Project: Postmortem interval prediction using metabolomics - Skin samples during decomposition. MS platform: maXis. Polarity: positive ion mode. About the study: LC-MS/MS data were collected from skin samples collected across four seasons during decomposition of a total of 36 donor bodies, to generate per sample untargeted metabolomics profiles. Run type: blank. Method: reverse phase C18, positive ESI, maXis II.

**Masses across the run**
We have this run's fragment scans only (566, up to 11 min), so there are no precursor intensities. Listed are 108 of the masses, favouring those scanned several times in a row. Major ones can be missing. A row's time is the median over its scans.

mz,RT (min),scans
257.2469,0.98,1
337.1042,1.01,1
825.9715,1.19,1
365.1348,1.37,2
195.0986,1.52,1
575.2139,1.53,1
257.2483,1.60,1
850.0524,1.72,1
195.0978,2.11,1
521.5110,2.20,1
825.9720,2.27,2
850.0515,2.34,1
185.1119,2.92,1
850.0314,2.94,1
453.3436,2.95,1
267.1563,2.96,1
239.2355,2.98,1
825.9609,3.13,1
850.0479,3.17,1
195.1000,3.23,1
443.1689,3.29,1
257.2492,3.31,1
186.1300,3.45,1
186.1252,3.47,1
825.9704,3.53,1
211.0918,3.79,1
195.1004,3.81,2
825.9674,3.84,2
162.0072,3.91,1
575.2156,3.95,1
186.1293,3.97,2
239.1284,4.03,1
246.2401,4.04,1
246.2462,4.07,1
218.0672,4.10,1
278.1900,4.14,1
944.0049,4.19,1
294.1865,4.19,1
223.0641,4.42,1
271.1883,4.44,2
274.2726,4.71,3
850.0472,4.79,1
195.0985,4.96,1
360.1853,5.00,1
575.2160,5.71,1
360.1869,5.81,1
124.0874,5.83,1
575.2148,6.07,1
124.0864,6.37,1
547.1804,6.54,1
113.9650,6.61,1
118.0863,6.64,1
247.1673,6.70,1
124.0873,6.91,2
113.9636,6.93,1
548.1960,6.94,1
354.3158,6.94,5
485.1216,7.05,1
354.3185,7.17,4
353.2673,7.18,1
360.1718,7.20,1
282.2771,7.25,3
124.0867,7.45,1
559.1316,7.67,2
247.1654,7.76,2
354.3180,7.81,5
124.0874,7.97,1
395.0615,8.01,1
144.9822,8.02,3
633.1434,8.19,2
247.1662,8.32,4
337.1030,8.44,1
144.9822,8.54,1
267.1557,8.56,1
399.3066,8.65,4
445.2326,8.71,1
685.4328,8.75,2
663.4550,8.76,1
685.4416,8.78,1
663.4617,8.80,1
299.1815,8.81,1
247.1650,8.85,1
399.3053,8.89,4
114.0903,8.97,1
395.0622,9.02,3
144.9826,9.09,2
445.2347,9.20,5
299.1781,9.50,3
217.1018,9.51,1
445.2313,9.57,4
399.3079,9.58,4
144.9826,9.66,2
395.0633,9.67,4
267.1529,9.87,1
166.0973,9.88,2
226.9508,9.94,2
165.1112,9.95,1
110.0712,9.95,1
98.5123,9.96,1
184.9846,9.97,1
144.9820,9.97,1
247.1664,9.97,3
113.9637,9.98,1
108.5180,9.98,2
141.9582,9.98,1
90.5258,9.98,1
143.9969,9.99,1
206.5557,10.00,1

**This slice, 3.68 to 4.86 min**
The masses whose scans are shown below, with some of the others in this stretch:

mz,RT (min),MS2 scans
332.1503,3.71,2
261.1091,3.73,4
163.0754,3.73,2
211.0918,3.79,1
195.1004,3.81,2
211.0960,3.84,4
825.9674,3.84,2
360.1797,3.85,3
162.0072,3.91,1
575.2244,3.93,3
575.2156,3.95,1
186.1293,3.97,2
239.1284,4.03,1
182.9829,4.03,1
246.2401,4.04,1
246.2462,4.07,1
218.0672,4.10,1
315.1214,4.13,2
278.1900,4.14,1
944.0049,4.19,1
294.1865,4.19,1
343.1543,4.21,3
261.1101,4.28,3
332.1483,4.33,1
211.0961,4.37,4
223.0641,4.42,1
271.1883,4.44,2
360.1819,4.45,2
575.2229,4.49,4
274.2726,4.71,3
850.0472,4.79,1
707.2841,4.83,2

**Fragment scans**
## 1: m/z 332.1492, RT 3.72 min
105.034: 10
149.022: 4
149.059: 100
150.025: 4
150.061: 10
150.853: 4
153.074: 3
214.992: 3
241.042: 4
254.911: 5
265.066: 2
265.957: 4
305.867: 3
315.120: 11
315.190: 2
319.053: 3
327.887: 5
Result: Composition C18H22NO5+; not identified further. This scan alone may not settle the call. (p = 0.96)

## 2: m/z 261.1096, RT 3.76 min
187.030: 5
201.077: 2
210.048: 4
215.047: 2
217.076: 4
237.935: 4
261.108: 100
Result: Best ion formula, uncertain: C13H18NaO4+. This ion alone may not settle the call.

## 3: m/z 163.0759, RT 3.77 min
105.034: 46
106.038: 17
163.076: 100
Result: Tentatively Benzoylacetone, CC(=O)CC(=O)c1ccccc1 (C10H10O2, [M+H]+). (p = 0.50).
Ranked candidates for C10H10O2 [M+H]+:
- Benzoylacetone, CC(=O)CC(=O)c1ccccc1 (0.50)
- Allyl benzoate, C=CCOC(=O)c1ccccc1 (0.14)
- none of these (0.36)

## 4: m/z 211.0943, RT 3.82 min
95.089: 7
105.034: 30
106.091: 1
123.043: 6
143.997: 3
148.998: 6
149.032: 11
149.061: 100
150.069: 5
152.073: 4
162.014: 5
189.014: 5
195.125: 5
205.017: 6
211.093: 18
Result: [M+H]+ of C11H14O4, probably 2-(2-Hydroxyethoxy)ethyl benzoate, O=C(OCCOCCO)c1ccccc1. (p = 0.77). Class: Benzene and substituted derivatives. This scan alone may not settle the call.
Ranked candidates for C11H14O4 [M+H]+:
- 2-(2-Hydroxyethoxy)ethyl benzoate, O=C(OCCOCCO)c1ccccc1 (0.77)
- none of these (0.23)

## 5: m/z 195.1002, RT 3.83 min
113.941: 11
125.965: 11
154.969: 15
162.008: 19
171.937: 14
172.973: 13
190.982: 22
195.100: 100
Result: Best ion formula, uncertain: C11H15O3+. This scan alone may not settle the call.

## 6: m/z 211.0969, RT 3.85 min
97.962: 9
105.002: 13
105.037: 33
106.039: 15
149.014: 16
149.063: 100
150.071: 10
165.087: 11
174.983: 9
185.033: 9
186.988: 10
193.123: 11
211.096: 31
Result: Composition C11H15O4+; not identified further. This scan alone may not settle the call. Some main peaks are unassigned, so the spectrum may be mixed.

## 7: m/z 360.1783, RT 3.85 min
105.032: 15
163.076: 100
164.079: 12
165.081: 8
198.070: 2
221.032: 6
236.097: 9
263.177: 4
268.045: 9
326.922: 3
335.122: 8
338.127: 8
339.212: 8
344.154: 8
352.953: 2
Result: [M+NH4]+ of C20H22O5; a weak lead is Di(propylene glycol) dibenzoate, CC(COCC(C)OC(=O)c1ccccc1)OC(=O)c1ccccc1 or something close to it. This scan alone may not settle the call. (p = 0.60).
Ranked candidates for C20H22O5 [M+NH4]+:
- Di(propylene glycol) dibenzoate, CC(COCC(C)OC(=O)c1ccccc1)OC(=O)c1ccccc1 (0.26)
- 2-(2-benzoyloxypropoxy)propyl benzoate, CC(COC(=O)c1ccccc1)OCC(C)OC(=O)c1ccccc1 (0.09)
- 2-(1-benzoyloxypropan-2-yloxy)propyl benzoate, CC(COC(=O)c1ccccc1)OC(C)COC(=O)c1ccccc1 (0.08)
- 3-(3-benzoyloxypropoxy)propyl benzoate, O=C(OCCCOCCCOC(=O)c1ccccc1)c1ccccc1 (0.06)
- none of these (0.51)

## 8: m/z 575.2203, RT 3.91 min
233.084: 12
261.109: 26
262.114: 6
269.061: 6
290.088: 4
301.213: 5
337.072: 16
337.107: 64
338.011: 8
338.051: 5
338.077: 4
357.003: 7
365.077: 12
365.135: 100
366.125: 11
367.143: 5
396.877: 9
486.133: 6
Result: Ion C31H36NaO9+, likely [M+Na]+ of C31H36O9; structure open. (p = 0.74)

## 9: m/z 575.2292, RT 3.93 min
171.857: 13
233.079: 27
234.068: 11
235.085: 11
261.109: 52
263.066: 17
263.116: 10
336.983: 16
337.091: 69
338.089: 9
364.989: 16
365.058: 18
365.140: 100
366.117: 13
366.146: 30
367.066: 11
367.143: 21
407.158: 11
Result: Ion C31H36NaO9+, likely [M+Na]+ of C31H36O9; structure open. This scan alone may not settle the call. (p = 0.73)

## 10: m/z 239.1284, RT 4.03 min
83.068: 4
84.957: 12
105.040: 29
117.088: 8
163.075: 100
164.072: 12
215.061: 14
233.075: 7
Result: Ion C13H19O4+, likely [M+H]+ of C13H18O4; structure open. (p = 0.93) Class: Benzene and substituted derivatives. This scan alone may not settle the call.

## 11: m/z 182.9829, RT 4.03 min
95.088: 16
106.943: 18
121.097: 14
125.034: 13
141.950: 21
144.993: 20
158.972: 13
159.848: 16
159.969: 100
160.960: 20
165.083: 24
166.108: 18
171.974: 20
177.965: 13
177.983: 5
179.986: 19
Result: Likely inorganic or metal-containing ion. This scan alone may not settle the call. (p = 0.70)

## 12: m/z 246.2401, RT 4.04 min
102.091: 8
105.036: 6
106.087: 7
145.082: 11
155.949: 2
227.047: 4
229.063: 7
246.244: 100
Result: Best ion formula, uncertain: C14H32NO2+.

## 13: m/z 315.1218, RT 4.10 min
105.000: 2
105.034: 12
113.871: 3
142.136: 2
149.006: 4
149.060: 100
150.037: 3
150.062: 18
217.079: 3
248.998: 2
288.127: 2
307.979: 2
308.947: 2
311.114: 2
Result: [M+H]+ of C18H18O5, probably Diethylene glycol dibenzoate, O=C(OCCOCCOC(=O)c1ccccc1)c1ccccc1. This scan alone may not settle the call. (p = 0.86).
Ranked candidates for C18H18O5 [M+H]+:
- Diethylene glycol dibenzoate, O=C(OCCOCCOC(=O)c1ccccc1)c1ccccc1 (0.86)
- none of these (0.14)

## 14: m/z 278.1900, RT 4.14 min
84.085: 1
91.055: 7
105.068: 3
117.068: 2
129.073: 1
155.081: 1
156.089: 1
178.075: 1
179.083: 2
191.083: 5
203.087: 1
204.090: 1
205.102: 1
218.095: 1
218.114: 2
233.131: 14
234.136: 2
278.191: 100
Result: Mass differences fit C2H7N to 233.131. Composition C20H24N+; not identified further. This scan alone may not settle the call. (p = 0.96)

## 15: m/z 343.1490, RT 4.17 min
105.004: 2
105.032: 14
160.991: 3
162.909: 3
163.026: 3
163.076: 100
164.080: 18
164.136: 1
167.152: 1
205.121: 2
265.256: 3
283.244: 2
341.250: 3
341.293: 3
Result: [M+H]+ of C20H22O5; a weak lead is Di(propylene glycol) dibenzoate, CC(COCC(C)OC(=O)c1ccccc1)OC(=O)c1ccccc1 or something close to it. This scan alone may not settle the call. (p = 0.68).
Ranked candidates for C20H22O5 [M+H]+:
- Di(propylene glycol) dibenzoate, CC(COCC(C)OC(=O)c1ccccc1)OC(=O)c1ccccc1 (0.38)
- 2-(2-benzoyloxypropoxy)propyl benzoate, CC(COC(=O)c1ccccc1)OCC(C)OC(=O)c1ccccc1 (0.06)
- 3-(3-benzoyloxypropoxy)propyl benzoate, O=C(OCCCOCCCOC(=O)c1ccccc1)c1ccccc1 (0.04)
- none of these (0.52)

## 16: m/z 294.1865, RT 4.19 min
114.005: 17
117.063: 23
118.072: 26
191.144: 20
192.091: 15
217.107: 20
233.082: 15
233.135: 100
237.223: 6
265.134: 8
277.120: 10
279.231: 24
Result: Candidate ion formulas, none certain: C17H28NOS+ 0.14.

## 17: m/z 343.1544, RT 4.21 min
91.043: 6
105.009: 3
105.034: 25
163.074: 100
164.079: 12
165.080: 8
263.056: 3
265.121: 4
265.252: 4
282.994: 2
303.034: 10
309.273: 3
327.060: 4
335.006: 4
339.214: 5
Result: Tentatively Di(propylene glycol) dibenzoate, CC(COCC(C)OC(=O)c1ccccc1)OC(=O)c1ccccc1 (C20H22O5, [M+H]+). This scan alone may not settle the call. (p = 0.56).
Ranked candidates for C20H22O5 [M+H]+:
- Di(propylene glycol) dibenzoate, CC(COCC(C)OC(=O)c1ccccc1)OC(=O)c1ccccc1 (0.56)
- 2-(2-benzoyloxypropoxy)propyl benzoate, CC(COC(=O)c1ccccc1)OCC(C)OC(=O)c1ccccc1 (0.07)
- 3-(3-benzoyloxypropoxy)propyl benzoate, O=C(OCCCOCCCOC(=O)c1ccccc1)c1ccccc1 (0.05)
- none of these (0.32)

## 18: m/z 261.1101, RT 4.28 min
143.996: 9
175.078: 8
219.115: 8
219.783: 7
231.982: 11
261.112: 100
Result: Best ion formula, uncertain: C13H18NaO4+. This scan alone may not settle the call.

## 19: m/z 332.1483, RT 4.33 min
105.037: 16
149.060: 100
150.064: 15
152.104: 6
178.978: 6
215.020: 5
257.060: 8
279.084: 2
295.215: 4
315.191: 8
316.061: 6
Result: Composition C18H22NO5+; not identified further. This scan alone may not settle the call. (p = 0.96)

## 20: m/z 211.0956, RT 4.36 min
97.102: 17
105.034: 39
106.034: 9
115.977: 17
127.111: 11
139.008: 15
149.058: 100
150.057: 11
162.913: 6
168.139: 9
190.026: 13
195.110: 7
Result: Ion C11H15O4+, likely [M+H]+ of C11H14O4; structure open. (p = 0.83).
Ranked candidates for C11H14O4 [M+H]+:
- 2-(2-Hydroxyethoxy)ethyl benzoate, O=C(OCCOCCO)c1ccccc1 (0.44)
- 2-(methoxymethoxy)ethyl benzoate, COCOCCOC(=O)c1ccccc1 (0.27)
- none of these (0.29)

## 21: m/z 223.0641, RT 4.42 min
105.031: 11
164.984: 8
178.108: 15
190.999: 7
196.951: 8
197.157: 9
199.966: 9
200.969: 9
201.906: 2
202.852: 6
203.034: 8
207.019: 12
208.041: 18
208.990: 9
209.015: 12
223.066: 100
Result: Likely siloxane background ion. This scan alone may not settle the call. (p = 0.93)

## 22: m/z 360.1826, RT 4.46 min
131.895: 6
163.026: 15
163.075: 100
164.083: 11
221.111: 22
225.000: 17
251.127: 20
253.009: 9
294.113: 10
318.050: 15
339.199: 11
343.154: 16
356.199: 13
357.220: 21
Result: [M+NH4]+ of C20H22O5; a weak lead is Di(propylene glycol) dibenzoate, CC(COCC(C)OC(=O)c1ccccc1)OC(=O)c1ccccc1 or something close to it. This scan alone may not settle the call. (p = 0.60).
Ranked candidates for C20H22O5 [M+NH4]+:
- Di(propylene glycol) dibenzoate, CC(COCC(C)OC(=O)c1ccccc1)OC(=O)c1ccccc1 (0.26)
- 2-(2-benzoyloxypropoxy)propyl benzoate, CC(COC(=O)c1ccccc1)OCC(C)OC(=O)c1ccccc1 (0.09)
- 2-(1-benzoyloxypropan-2-yloxy)propyl benzoate, CC(COC(=O)c1ccccc1)OC(C)COC(=O)c1ccccc1 (0.08)
- 3-(3-benzoyloxypropoxy)propyl benzoate, O=C(OCCCOCCCOC(=O)c1ccccc1)c1ccccc1 (0.06)
- none of these (0.51)

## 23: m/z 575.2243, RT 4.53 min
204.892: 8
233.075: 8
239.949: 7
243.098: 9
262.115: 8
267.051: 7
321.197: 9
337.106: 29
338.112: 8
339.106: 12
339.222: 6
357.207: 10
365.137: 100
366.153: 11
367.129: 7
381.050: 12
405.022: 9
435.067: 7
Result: Ion C31H36NaO9+, likely [M+Na]+ of C31H36O9; structure open. This scan alone may not settle the call. (p = 0.73)

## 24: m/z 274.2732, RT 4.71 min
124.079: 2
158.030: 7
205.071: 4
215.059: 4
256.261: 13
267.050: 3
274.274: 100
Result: Composition C16H36NO2+; not identified further. This scan alone may not settle the call.

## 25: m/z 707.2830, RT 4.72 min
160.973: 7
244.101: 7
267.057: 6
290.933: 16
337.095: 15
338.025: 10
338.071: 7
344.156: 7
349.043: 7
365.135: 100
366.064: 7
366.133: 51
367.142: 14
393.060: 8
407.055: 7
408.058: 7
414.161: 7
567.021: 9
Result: Best ion formula, uncertain: C40H44NaO10+. This ion alone may not settle the call. (p = 0.52)

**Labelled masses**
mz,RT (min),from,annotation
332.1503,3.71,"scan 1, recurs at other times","probably C18H22NO5+ (perhaps background, or a peak's tail)"
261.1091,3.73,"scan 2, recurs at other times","tentatively C13H18NaO4+ (perhaps background, or a peak's tail)"
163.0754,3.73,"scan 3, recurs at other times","tentatively Benzoylacetone, C10H10O2 [M+H]+ (perhaps background, or a peak's tail)"
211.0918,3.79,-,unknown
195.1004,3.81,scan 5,tentatively C11H15O3+
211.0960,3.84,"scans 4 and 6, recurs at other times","likely 2-(2-Hydroxyethoxy)ethyl benzoate, C11H14O4 [M+H]+, usually a lab contaminant (perhaps background, or a peak's tail)"
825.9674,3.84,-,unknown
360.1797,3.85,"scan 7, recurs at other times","tentatively Di(propylene glycol) dibenzoate or an isomer, C20H22O5 [M+NH4]+, usually a lab contaminant (perhaps background, or a peak's tail)"
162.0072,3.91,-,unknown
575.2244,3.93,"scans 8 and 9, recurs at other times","probably C31H36O9 [M+Na]+ (perhaps background, or a peak's tail)"
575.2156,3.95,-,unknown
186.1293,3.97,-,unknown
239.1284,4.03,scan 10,probably C13H18O4 [M+H]+
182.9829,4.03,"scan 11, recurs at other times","probably an inorganic or metal-containing ion (perhaps background, or a peak's tail)"
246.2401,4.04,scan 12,tentatively C14H32NO2+
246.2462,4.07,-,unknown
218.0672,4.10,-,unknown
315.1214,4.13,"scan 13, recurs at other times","likely Diethylene glycol dibenzoate, C18H18O5 [M+H]+, usually a lab contaminant (perhaps background, or a peak's tail)"
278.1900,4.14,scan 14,probably C20H24N+
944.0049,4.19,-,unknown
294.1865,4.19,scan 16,unknown
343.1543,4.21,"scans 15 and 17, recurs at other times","tentatively Di(propylene glycol) dibenzoate or an isomer, C20H22O5 [M+H]+, usually a lab contaminant (perhaps background, or a peak's tail)"
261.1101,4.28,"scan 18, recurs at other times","tentatively C13H18NaO4+ (perhaps background, or a peak's tail)"
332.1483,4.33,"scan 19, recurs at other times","probably C18H22NO5+ (perhaps background, or a peak's tail)"
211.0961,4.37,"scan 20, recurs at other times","probably C11H14O4 [M+H]+ (perhaps background, or a peak's tail)"
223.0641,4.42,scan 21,probably a siloxane background ion
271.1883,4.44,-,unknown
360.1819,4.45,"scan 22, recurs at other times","tentatively Di(propylene glycol) dibenzoate or an isomer, C20H22O5 [M+NH4]+, usually a lab contaminant (perhaps background, or a peak's tail)"
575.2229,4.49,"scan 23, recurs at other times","probably C31H36O9 [M+Na]+ (perhaps background, or a peak's tail)"
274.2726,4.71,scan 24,probably C16H36NO2+
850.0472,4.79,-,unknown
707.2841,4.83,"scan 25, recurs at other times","tentatively C40H44NaO10+ (perhaps background, or a peak's tail)"